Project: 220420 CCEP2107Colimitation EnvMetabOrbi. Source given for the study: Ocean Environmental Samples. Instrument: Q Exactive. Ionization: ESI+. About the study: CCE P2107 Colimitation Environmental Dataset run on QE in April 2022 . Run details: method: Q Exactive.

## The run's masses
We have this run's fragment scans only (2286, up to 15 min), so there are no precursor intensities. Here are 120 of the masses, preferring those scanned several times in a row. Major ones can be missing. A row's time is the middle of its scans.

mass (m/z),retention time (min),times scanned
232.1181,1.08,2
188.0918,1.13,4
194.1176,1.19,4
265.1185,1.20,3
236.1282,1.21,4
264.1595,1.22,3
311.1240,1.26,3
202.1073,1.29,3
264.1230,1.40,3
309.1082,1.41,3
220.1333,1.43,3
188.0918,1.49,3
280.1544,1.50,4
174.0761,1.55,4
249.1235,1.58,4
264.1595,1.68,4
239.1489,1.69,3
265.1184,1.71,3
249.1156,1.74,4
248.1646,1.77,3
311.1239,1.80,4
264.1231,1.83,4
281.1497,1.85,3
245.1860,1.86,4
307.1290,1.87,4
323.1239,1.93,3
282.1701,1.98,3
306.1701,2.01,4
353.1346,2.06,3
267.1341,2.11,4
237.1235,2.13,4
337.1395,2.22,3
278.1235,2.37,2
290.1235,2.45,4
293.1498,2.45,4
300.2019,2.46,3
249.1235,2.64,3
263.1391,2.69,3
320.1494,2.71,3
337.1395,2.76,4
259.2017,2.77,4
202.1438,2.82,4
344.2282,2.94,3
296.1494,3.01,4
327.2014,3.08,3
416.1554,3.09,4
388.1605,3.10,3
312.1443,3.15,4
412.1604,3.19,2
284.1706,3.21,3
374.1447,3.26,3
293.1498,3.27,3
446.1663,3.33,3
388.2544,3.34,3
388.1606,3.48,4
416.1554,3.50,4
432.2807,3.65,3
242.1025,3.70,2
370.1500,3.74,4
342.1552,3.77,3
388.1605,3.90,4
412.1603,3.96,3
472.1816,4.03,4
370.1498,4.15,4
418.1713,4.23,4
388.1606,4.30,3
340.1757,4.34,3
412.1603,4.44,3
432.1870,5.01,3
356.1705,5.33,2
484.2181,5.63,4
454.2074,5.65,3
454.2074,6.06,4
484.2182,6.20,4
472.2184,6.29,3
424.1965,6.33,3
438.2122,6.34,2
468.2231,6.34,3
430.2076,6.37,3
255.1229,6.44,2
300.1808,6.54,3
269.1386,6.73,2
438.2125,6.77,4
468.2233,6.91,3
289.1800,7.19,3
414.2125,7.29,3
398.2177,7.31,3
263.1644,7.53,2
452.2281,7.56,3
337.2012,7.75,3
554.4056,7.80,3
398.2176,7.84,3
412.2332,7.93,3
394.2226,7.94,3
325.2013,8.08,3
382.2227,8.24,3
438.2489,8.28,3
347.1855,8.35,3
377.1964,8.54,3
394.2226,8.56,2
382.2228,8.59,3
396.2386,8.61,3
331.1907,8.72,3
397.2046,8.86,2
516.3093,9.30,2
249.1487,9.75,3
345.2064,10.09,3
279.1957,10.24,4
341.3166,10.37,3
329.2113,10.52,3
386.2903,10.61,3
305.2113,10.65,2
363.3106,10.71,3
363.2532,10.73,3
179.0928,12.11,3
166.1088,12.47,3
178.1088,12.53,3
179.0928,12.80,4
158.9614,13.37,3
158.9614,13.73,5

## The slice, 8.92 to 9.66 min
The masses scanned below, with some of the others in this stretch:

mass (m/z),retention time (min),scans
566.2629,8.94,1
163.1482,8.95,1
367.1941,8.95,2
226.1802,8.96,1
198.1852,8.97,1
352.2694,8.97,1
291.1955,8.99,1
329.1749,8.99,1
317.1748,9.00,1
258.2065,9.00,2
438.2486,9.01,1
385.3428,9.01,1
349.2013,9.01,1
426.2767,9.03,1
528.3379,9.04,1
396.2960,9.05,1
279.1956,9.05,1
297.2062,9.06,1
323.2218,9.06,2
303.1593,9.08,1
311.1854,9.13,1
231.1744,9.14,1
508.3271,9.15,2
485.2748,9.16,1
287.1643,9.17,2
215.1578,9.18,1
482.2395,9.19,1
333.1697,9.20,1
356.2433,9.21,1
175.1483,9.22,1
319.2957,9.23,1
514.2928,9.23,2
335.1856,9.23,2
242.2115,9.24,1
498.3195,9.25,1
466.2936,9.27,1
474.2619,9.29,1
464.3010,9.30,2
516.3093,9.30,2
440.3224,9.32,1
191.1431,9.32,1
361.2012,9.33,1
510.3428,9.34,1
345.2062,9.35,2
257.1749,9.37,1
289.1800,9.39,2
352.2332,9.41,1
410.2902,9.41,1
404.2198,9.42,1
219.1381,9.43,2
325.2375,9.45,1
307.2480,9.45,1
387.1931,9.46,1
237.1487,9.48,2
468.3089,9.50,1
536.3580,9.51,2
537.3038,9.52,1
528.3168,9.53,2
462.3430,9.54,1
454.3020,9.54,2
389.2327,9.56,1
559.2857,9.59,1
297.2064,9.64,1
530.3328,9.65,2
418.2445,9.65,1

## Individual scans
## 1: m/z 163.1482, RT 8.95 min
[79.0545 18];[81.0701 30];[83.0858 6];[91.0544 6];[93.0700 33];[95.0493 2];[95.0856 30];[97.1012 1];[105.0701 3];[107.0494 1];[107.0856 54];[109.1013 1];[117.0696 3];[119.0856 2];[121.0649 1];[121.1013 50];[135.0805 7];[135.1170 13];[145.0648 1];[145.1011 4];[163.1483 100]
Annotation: Composition C12H19+; not identified further. Possibly formed in the source.
Assigned peaks:
  79.0545 C6H7+ loss of C6H12
  81.0701 C6H9+ loss of C6H10
  83.0858 C6H11+ loss of C6H8
  91.0544 C7H7+ loss of C5H12
  93.0700 C7H9+ loss of C5H10
  95.0856 C7H11+ loss of C5H8
  105.0701 C8H9+ loss of C4H10
  107.0856 C8H11+ loss of C4H8
  121.1013 C9H13+ loss of C3H6
  135.1170 C10H15+ loss of C2H4
  163.1483 C12H19+ precursor

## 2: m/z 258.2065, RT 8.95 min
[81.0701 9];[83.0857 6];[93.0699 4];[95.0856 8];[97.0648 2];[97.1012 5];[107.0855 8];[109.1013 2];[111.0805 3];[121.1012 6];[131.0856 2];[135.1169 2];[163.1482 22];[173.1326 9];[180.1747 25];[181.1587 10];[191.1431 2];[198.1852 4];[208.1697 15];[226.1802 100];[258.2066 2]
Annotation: Composition C14H28NO3+; not identified further. Likely class: Fatty Acyls.
Assigned peaks:
  81.0701 C6H9+
  83.0857 C6H11+
  95.0856 C7H11+
  97.1012 C7H13+
  107.0855 C8H11+
  121.1012 C9H13+
  163.1482 C12H19+
  173.1326 C13H17+
  180.1747 C12H22N+ loss of C2H6O3
  181.1587 C12H21O+ loss of C2H7NO2
  208.1697 C13H22NO+
  226.1802 C13H24NO2+ loss of CH4O
  258.2066 C14H28NO3+ precursor

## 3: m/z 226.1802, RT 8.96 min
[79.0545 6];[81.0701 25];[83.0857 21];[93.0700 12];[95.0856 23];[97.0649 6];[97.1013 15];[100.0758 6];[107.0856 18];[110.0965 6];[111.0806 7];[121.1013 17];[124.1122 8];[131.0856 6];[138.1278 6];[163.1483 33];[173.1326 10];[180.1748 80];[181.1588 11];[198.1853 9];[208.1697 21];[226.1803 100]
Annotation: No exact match. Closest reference: Brassylic acid, O=C(O)CCCCCCCCCCCC(=O)O ([M+H-H2O]+ 227.1642), shifted by -0.9840 (+HN -O). 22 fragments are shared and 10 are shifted. That gives C13H24NO2+. Suggests O replaced by NH (such as acid to amide). The link is tentative.
Assigned peaks:
  79.0545 C6H7+
  81.0701 C6H9+
  83.0857 C6H11+
  93.0700 C7H9+
  95.0856 C7H11+
  97.0649 C6H9O+
  97.1013 C7H13+
  100.0758 C5H10NO+
  107.0856 C8H11+
  110.0965 C7H12N+
  111.0806 C7H11O+
  121.1013 C9H13+
  124.1122 C8H14N+
  131.0856 C10H11+
  138.1278 C9H16N+ loss of C4H8O2
  163.1483 C12H19+ loss of CH5NO2
  173.1326 C13H17+ loss of 2 H2O + NH3
  180.1748 C12H22N+ loss of CH2O2
  181.1588 C12H21O+ loss of CH3NO
  208.1697 C13H22NO+ loss of H2O
  226.1803 C13H24NO2+ precursor

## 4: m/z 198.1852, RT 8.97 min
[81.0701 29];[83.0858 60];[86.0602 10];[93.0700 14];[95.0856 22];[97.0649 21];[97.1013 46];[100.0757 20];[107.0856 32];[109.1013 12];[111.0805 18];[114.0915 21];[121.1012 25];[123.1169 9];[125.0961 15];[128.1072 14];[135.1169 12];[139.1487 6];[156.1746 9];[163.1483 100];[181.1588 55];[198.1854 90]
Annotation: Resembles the [M+H-H2O]+ spectrum of 3-hydroxylauric acid (CCCCCCCCCC(O)CC(=O)O, m/z 199.1693); the precursor differs by +HN -O. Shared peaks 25, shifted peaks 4. Ion formula C12H24NO+. Reads as O replaced by NH (such as acid to amide).
Assigned peaks:
  81.0701 C6H9+
  83.0858 C6H11+
  86.0602 C4H8NO+
  93.0700 C7H9+
  95.0856 C7H11+
  97.0649 C6H9O+
  97.1013 C7H13+
  100.0757 C5H10NO+ loss of C7H14
  107.0856 C8H11+
  109.1013 C8H13+ loss of C4H11NO
  111.0805 C7H11O+ loss of C5H13N
  114.0915 C6H12NO+ loss of C6H12
  121.1012 C9H13+
  123.1169 C9H15+ loss of C3H9NO
  125.0961 C8H13O+ loss of C4H11N
  128.1072 C7H14NO+ loss of C5H10
  135.1169 C10H15+
  139.1487 C10H19+ loss of C2H5NO
  163.1483 C12H19+ loss of H2O + NH3
  181.1588 C12H21O+ loss of NH3
  198.1854 C12H24NO+ precursor

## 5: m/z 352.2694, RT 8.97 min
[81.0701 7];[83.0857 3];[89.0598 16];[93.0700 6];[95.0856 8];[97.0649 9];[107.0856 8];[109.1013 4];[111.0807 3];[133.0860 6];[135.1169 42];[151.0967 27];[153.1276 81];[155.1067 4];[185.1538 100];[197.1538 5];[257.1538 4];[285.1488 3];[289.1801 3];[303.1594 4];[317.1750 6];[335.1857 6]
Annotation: Composition C17H38NO6+; not identified further. Likely class: Fatty Acyls.
Assigned peaks:
  81.0701 C6H9+
  89.0598 C4H9O2+
  93.0700 C7H9+
  95.0856 C7H11+
  97.0649 C6H9O+
  107.0856 C8H11+
  109.1013 C8H13+
  135.1169 C10H15+
  151.0967 C6H15O4+
  153.1276 C10H17O+
  185.1538 C11H21O2+

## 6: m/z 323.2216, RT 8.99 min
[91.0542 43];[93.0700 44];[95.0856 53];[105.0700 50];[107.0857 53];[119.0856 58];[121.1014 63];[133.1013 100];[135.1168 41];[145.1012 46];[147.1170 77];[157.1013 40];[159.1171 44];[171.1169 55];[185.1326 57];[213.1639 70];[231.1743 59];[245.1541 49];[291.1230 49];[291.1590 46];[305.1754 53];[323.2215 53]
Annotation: A weak lead: MG 16:4, C19H30O4, [M+H]+.
Assigned peaks:
  91.0542 C7H7+
  93.0700 C7H9+
  95.0856 C7H11+
  105.0700 C8H9+
  107.0857 C8H11+
  119.0856 C9H11+
  121.1014 C9H13+
  135.1168 C10H15+
  145.1012 C11H13+
  147.1170 C11H15+
  157.1013 C12H13+
  159.1171 C12H15+
  171.1169 C13H15+
  213.1639 C16H21+
  231.1743 C16H23O+ loss of C3H8O3
  245.1541 C16H21O2+
  323.2215 C19H31O4+ precursor

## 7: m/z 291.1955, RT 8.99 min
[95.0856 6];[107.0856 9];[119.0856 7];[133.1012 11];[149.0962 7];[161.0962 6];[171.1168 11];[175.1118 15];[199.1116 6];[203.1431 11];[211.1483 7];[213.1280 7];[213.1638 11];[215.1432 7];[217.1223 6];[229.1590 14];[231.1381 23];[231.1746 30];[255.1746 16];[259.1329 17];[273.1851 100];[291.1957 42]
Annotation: Composition C18H27O3+; not identified further. Possibly formed in the source.
Assigned peaks:
  95.0856 C7H11+
  107.0856 C8H11+
  119.0856 C9H11+
  149.0962 C10H13O+
  161.0962 C11H13O+
  171.1168 C13H15+
  175.1118 C12H15O+
  203.1431 C14H19O+ loss of C4H8O2
  211.1483 C16H19+
  213.1280 C15H17O+
  213.1638 C16H21+ loss of C2H6O3
  215.1432 C15H19O+ loss of C3H8O2
  217.1223 C14H17O2+ loss of C4H10O
  229.1590 C16H21O+ loss of C2H6O2
  231.1381 C15H19O2+ loss of C3H8O
  231.1746 C16H23O+ loss of C2H4O2
  255.1746 C18H23O+ loss of 2 H2O
  273.1851 C18H25O2+ loss of H2O
  291.1957 C18H27O3+ precursor

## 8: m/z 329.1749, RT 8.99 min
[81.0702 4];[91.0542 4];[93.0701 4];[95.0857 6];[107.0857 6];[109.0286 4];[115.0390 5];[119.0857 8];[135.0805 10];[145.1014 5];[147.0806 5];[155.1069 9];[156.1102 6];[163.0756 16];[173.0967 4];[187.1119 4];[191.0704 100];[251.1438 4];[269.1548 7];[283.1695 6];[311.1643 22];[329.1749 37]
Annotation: Composition C20H25O4+; not identified further.
Assigned peaks:
  81.0702 C6H9+
  91.0542 C7H7+
  93.0701 C7H9+
  95.0857 C7H11+
  107.0857 C8H11+
  109.0286 C6H5O2+
  115.0390 C5H7O3+
  119.0857 C9H11+
  135.0805 C9H11O+
  145.1014 C11H13+
  147.0806 C10H11O+
  155.1069 C9H15O2+
  163.0756 C10H11O2+
  173.0967 C12H13O+
  187.1119 C13H15O+
  191.0704 C11H11O3+
  269.1548 C18H21O2+ loss of C2H4O2
  283.1695 C19H23O2+ loss of CH2O2
  311.1643 C20H23O3+ loss of H2O
  329.1749 C20H25O4+ precursor

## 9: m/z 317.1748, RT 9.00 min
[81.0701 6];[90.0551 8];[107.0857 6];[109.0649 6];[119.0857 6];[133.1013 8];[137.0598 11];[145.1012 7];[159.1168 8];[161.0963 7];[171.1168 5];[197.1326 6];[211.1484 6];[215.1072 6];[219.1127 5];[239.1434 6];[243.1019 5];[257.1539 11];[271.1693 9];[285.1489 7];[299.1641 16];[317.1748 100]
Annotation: Composition C19H25O4+; not identified further.
Assigned peaks:
  81.0701 C6H9+
  107.0857 C8H11+
  109.0649 C7H9O+
  119.0857 C9H11+
  137.0598 C8H9O2+
  145.1012 C11H13+
  159.1168 C12H15+
  161.0963 C11H13O+
  171.1168 C13H15+
  197.1326 C15H17+
  211.1484 C16H19+
  215.1072 C14H15O2+
  239.1434 C17H19O+ loss of C2H6O3
  243.1019 C15H15O3+ loss of C4H10O
  257.1539 C17H21O2+ loss of C2H4O2
  271.1693 C18H23O2+ loss of CH2O2
  285.1489 C18H21O3+ loss of CH4O
  299.1641 C19H23O3+ loss of H2O
  317.1748 C19H25O4+ precursor

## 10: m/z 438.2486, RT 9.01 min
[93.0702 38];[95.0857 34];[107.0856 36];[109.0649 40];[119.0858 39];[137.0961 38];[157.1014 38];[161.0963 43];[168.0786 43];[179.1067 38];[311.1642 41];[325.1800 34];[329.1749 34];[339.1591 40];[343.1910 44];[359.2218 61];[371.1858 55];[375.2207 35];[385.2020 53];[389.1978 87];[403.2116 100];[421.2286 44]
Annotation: Ion C23H36NO7+, likely [M+NH4]+ of C23H32O7; structure open.
Assigned peaks:
  93.0702 C7H9+
  95.0857 C7H11+
  107.0856 C8H11+
  109.0649 C7H9O+
  119.0858 C9H11+
  137.0961 C9H13O+
  157.1014 C12H13+
  161.0963 C11H13O+
  168.0786 C9H12O3+•
  179.1067 C11H15O2+
  311.1642 C20H23O3+
  325.1800 C21H25O3+
  329.1749 C20H25O4+
  339.1591 C21H23O4+
  343.1910 C21H27O4+
  359.2218 C22H31O4+ loss of CH5NO3
  371.1858 C22H27O5+
  385.2020 C23H29O5+ loss of 2 H2O + NH3
  403.2116 C23H31O6+ loss of H2O + NH3

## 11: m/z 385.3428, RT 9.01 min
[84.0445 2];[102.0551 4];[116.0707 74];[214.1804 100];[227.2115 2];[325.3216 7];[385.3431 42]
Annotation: Ion C22H45N2O3+, likely [M+H]+ of C22H44N2O3; structure open. Likely class: Organonitrogen compounds.
Assigned peaks:
  116.0707 C5H10NO2+
  214.1804 C12H24NO2+
  325.3216 C20H41N2O+ loss of C2H4O2
  385.3431 C22H45N2O3+ precursor

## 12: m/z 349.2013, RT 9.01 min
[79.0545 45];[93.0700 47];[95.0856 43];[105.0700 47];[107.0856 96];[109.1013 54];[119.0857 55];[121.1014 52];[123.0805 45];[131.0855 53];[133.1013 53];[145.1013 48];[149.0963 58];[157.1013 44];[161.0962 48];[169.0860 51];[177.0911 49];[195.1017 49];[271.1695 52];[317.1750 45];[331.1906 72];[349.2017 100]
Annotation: Composition C20H29O5+; not identified further.
Assigned peaks:
  79.0545 C6H7+
  93.0700 C7H9+
  95.0856 C7H11+
  105.0700 C8H9+
  107.0856 C8H11+
  109.1013 C8H13+
  119.0857 C9H11+
  121.1014 C9H13+
  123.0805 C8H11O+
  131.0855 C10H11+
  145.1013 C11H13+
  149.0963 C10H13O+
  157.1013 C12H13+
  161.0962 C11H13O+
  169.0860 C9H13O3+
  177.0911 C11H13O2+
  195.1017 C11H15O3+
  271.1695 C18H23O2+ loss of C2H6O3
  317.1750 C19H25O4+ loss of CH4O
  331.1906 C20H27O4+ loss of H2O
  349.2017 C20H29O5+ precursor

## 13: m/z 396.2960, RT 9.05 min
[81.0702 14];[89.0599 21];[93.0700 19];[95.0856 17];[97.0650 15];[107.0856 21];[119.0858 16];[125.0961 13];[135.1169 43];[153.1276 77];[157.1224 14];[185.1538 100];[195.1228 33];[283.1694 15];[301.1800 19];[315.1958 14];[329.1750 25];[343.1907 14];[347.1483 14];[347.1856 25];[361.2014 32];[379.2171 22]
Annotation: Ion C19H42NO7+, likely [M+NH4]+ of C19H38O7; structure open.
Assigned peaks:
  81.0702 C6H9+
  89.0599 C4H9O2+
  93.0700 C7H9+
  95.0856 C7H11+
  97.0650 C6H9O+
  107.0856 C8H11+
  119.0858 C9H11+
  125.0961 C8H13O+
  135.1169 C10H15+
  153.1276 C10H17O+
  157.1224 C9H17O2+
  185.1538 C11H21O2+
  195.1228 C8H19O5+

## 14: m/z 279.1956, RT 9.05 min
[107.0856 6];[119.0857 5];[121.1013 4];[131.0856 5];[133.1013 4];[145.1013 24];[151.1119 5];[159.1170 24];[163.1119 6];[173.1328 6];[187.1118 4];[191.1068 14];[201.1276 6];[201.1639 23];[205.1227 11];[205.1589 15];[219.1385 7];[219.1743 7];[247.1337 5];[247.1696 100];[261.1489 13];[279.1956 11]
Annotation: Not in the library, but it fragments like Methyl jasmonate (CCC=CCC1C(=O)CCC1CC(=O)OC) offset by +54.0470 = +C4H6. 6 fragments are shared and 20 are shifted. So [M+H]+ of C17H26O3. The scaffold is a hypothesis.
Assigned peaks:
  107.0856 C8H11+
  119.0857 C9H11+
  121.1013 C9H13+
  131.0856 C10H11+
  145.1013 C11H13+
  151.1119 C10H15O+
  159.1170 C12H15+
  163.1119 C11H15O+
  173.1328 C13H17+
  191.1068 C12H15O2+ loss of C5H12O
  201.1639 C15H21+ loss of C2H6O3
  205.1227 C13H17O2+ loss of C4H10O
  205.1589 C14H21O+ loss of C3H6O2
  219.1385 C14H19O2+ loss of C3H8O
  219.1743 C15H23O+ loss of C2H4O2
  247.1696 C16H23O2+ loss of CH4O
  279.1956 C17H27O3+ precursor

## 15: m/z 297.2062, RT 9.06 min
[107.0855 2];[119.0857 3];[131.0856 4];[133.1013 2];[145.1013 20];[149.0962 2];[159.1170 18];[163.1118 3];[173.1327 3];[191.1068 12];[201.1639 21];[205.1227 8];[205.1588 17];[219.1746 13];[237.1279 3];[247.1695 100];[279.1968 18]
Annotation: Composition C17H29O4+; not identified further.
Assigned peaks:
  145.1013 C11H13+
  159.1170 C12H15+
  201.1639 C15H21+
  205.1588 C14H21O+ loss of C3H8O3
  219.1746 C15H23O+ loss of C2H6O3
  247.1695 C16H23O2+
  279.1968 C17H27O3+ loss of H2O

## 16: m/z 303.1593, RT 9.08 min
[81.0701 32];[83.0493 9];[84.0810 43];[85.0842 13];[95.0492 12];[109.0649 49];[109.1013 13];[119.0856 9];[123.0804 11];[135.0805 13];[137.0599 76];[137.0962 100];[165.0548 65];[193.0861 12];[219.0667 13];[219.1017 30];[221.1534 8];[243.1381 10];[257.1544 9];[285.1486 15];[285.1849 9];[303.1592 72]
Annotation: Losses from the precursor: H2O to 285.1486, C2H4O2 to 243.1381. Fragments with one fitting formula: 137.0962 C9H13O+, 137.0599 C8H9O2+, 135.0805 C9H11O+, 123.0804 C8H11O+, 119.0856 C9H11+, 109.1013 C8H13+, 109.0649 C7H9O+, 95.0492 C6H7O+, 84.0810 C5H10N+, 83.0493 C5H7O+, 81.0701 C6H9+. Often a marker: 84.0810 (lysine or pipecolate immonium); isomers are possible. No formula scored well. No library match.

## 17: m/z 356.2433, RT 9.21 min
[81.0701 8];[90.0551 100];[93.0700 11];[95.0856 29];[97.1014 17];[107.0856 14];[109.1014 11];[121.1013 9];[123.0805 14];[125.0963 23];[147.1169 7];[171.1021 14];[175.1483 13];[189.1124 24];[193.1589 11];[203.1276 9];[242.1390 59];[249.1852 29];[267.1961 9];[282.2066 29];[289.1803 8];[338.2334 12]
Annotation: Ion C19H34NO5+, likely [M+H]+ of C19H33NO5; structure open. Likely class: Carboxylic acids and derivatives.
Assigned peaks:
  81.0701 C6H9+
  90.0551 C3H8NO2+
  93.0700 C7H9+
  95.0856 C7H11+
  97.1014 C7H13+
  107.0856 C8H11+
  109.1014 C8H13+
  121.1013 C9H13+
  123.0805 C8H11O+
  125.0963 C8H13O+
  147.1169 C11H15+
  171.1021 C9H15O3+
  175.1483 C13H19+
  189.1124 C9H17O4+
  193.1589 C13H21O+
  203.1276 C10H19O4+
  242.1390 C12H20NO4+
  249.1852 C16H25O2+
  267.1961 C16H27O3+ loss of C3H7NO2
  282.2066 C16H28NO3+ loss of C3H6O2
  289.1803 C18H25O3+
  338.2334 C19H32NO4+ loss of H2O

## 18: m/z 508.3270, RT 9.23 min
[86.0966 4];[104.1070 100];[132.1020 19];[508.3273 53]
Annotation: [M+H]+ of C28H45NO7; probably CCC=CCC=CCC=CCC=CCC=CCC(=O)OCC(O)COC(OCC[N+](C)(C)C)C(=O)[O-] or a near isomer.
Assigned peaks:
  104.1070 C5H14NO+
  132.1020 C6H14NO2+
  508.3273 C28H46NO7+ precursor

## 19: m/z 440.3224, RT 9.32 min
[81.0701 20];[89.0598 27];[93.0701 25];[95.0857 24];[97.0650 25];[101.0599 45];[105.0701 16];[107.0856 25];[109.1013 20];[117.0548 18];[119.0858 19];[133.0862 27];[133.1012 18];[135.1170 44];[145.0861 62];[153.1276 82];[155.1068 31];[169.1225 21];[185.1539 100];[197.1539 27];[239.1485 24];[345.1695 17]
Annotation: Best ion formula, uncertain: C21H46NO8+. This spectrum alone may not be enough to confirm it.
Assigned peaks:
  81.0701 C6H9+
  89.0598 C4H9O2+
  93.0701 C7H9+
  95.0857 C7H11+
  97.0650 C6H9O+
  101.0599 C5H9O2+
  105.0701 C8H9+
  107.0856 C8H11+
  109.1013 C8H13+
  117.0548 C5H9O3+
  119.0858 C9H11+
  135.1170 C10H15+
  145.0861 C7H13O3+
  153.1276 C10H17O+
  155.1068 C9H15O2+
  169.1225 C10H17O2+
  185.1539 C11H21O2+
  197.1539 C12H21O2+
  239.1485 C10H23O6+

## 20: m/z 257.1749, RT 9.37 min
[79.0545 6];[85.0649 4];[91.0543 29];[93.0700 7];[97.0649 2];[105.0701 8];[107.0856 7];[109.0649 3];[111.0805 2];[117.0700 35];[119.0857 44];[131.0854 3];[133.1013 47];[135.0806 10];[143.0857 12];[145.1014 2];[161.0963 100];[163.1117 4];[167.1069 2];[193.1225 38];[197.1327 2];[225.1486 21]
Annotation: Composition C14H25O4+; not identified further.
Assigned peaks:
  79.0545 C6H7+
  91.0543 C7H7+
  93.0700 C7H9+
  105.0701 C8H9+
  107.0856 C8H11+
  117.0700 C9H9+
  119.0857 C9H11+
  135.0806 C9H11O+
  143.0857 C11H11+
  161.0963 C11H13O+
  193.1225 C12H17O2+
  225.1486 C13H21O3+ loss of CH4O

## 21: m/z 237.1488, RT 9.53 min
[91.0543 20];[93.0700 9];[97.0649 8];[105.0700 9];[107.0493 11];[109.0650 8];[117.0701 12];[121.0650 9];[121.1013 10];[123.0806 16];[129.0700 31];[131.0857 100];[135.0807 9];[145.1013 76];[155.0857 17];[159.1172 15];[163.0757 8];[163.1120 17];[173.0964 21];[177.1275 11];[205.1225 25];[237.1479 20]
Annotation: Composition C14H21O3+; not identified further.
Assigned peaks:
  91.0543 C7H7+
  93.0700 C7H9+
  97.0649 C6H9O+
  105.0700 C8H9+
  107.0493 C7H7O+
  109.0650 C7H9O+
  117.0701 C9H9+
  121.0650 C8H9O+
  121.1013 C9H13+
  123.0806 C8H11O+
  129.0700 C10H9+
  131.0857 C10H11+
  135.0807 C9H11O+
  145.1013 C11H13+ loss of C3H8O3
  155.0857 C12H11+
  159.1172 C12H15+ loss of C2H6O3
  163.0757 C10H11O2+ loss of C4H10O
  163.1120 C11H15O+ loss of C3H6O2
  173.0964 C12H13O+
  177.1275 C12H17O+ loss of C2H4O2
  205.1225 C13H17O2+ loss of CH4O
  237.1479 C14H21O3+ precursor

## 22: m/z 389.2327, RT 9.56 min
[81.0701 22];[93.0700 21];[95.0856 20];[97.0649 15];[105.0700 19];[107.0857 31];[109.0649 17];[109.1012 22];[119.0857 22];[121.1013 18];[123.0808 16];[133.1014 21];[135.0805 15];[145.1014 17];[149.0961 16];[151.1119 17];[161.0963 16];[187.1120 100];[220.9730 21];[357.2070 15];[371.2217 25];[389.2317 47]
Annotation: Best ion formula, uncertain: C23H33O5+.
Assigned peaks:
  81.0701 C6H9+
  93.0700 C7H9+
  95.0856 C7H11+
  97.0649 C6H9O+
  105.0700 C8H9+
  107.0857 C8H11+
  109.0649 C7H9O+
  109.1012 C8H13+
  119.0857 C9H11+
  121.1013 C9H13+
  123.0808 C8H11O+
  135.0805 C9H11O+
  145.1014 C11H13+
  149.0961 C10H13O+
  151.1119 C10H15O+
  161.0963 C11H13O+
  187.1120 C13H15O+
  357.2070 C22H29O4+ loss of CH4O
  371.2217 C23H31O4+ loss of H2O
  389.2317 C23H33O5+ precursor

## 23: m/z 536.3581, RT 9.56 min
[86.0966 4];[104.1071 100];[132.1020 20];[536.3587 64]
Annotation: [M+H]+ of C30H49NO7; probably LDGCC 20:5, CCC=CCC=CCC=CCC=CCC=CCCCC(=O)OCC(O)COC(OCC[N+](C)(C)C)C(=O)[O-] or a near isomer. This scan alone may not settle the call.
Assigned peaks:
  86.0966 C5H12N+
  104.1071 C5H14NO+
  132.1020 C6H14NO2+
  536.3587 C30H50NO7+ precursor
Chance of each structure for C30H49NO7 [M+H]+:
  LDGCC 20:5, CCC=CCC=CCC=CCC=CCC=CCCCC(=O)OCC(O)COC(OCC[N+](C)(C)C)C(=O)[O-]: 0.23
  other: 0.77

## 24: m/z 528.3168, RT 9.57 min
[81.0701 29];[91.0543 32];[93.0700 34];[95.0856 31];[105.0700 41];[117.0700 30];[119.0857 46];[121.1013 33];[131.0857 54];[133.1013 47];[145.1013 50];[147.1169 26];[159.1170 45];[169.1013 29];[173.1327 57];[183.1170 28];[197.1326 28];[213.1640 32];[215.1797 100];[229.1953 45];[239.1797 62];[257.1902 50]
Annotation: Best ion formula, uncertain: C27H46NO9+.
Assigned peaks:
  81.0701 C6H9+
  91.0543 C7H7+
  93.0700 C7H9+
  95.0856 C7H11+
  105.0700 C8H9+
  117.0700 C9H9+
  119.0857 C9H11+
  121.1013 C9H13+
  131.0857 C10H11+
  145.1013 C11H13+
  147.1169 C11H15+
  159.1170 C12H15+
  169.1013 C13H13+
  173.1327 C13H17+
  183.1170 C14H15+
  197.1326 C15H17+
  213.1640 C16H21+
  215.1797 C16H23+
  229.1953 C17H25+
  239.1797 C18H23+
  257.1902 C18H25O+

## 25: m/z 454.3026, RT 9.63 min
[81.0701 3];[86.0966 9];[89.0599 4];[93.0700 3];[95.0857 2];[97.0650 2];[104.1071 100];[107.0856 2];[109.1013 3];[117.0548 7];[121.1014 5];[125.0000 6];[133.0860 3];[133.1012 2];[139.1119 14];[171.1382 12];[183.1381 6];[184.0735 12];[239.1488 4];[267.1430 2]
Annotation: Fragments with one fitting formula: 171.1382 C10H19O2+, 139.1119 C9H15O+, 121.1014 C9H13+, 117.0548 C5H9O3+, 104.1071 C5H14NO+, 86.0966 C5H12N+. Often a marker: 104.1071 (choline); isomers are possible. No formula scored well. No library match.

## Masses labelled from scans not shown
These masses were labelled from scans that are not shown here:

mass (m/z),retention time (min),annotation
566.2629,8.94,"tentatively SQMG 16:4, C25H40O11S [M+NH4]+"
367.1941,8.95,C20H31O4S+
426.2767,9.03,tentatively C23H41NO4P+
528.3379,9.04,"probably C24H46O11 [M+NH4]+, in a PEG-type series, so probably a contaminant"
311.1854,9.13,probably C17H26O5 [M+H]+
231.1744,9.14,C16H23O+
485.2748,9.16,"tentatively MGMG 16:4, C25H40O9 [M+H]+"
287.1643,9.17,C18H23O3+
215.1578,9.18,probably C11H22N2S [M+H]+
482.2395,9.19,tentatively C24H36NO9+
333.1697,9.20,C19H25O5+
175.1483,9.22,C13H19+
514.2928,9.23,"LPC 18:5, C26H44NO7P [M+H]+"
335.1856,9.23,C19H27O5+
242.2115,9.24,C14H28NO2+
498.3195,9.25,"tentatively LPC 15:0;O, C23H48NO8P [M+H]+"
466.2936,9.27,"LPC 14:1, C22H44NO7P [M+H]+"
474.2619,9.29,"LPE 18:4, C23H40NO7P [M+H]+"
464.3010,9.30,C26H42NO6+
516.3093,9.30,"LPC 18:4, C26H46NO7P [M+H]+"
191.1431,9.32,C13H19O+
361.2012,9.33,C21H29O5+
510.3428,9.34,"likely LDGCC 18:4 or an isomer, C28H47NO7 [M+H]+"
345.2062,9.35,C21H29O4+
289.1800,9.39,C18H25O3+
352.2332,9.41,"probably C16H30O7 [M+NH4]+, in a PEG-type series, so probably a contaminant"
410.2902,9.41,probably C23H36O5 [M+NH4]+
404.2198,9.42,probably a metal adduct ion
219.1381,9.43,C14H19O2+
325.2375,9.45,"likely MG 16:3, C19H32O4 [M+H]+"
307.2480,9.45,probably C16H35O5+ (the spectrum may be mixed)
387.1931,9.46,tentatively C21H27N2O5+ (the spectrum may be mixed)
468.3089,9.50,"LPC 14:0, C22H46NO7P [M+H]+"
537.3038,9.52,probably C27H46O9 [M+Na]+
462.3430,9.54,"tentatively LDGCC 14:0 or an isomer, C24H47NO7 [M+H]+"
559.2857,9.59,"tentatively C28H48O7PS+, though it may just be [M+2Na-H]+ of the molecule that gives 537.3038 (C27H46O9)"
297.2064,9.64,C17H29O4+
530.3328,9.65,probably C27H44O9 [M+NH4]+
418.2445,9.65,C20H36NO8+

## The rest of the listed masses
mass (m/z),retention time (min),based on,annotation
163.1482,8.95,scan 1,C12H19+
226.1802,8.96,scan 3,C13H24NO2+
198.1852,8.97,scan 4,C12H24NO+
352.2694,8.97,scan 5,C17H38NO6+
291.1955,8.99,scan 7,C18H27O3+
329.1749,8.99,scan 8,C20H25O4+
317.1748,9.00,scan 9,C19H25O4+
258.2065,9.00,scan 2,C14H28NO3+
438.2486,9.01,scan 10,probably C23H32O7 [M+NH4]+
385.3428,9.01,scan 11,probably C22H44N2O3 [M+H]+
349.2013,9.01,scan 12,C20H29O5+
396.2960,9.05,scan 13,probably C19H38O7 [M+NH4]+
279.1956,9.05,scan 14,probably C17H26O3 [M+H]+
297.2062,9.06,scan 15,C17H29O4+
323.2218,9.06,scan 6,"tentatively MG 16:4, C19H30O4 [M+H]+"
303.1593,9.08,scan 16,unknown
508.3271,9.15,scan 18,"likely CCC=CCC=CCC=CCC=CCC=CCC(=O)OCC(O)COC(OCC[N+](C)(C)C)C(=O)[O-] or an isomer, C28H45NO7 [M+H]+"
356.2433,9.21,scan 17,probably C19H33NO5 [M+H]+
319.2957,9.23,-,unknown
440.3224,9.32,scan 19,tentatively C21H46NO8+
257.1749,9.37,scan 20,C14H25O4+
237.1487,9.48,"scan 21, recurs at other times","C14H21O3+ (perhaps background, or a peak's tail)"
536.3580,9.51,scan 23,"likely LDGCC 20:5 or an isomer, C30H49NO7 [M+H]+"
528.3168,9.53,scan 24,tentatively C27H46NO9+
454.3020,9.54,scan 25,unknown
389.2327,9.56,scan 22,tentatively C23H33O5+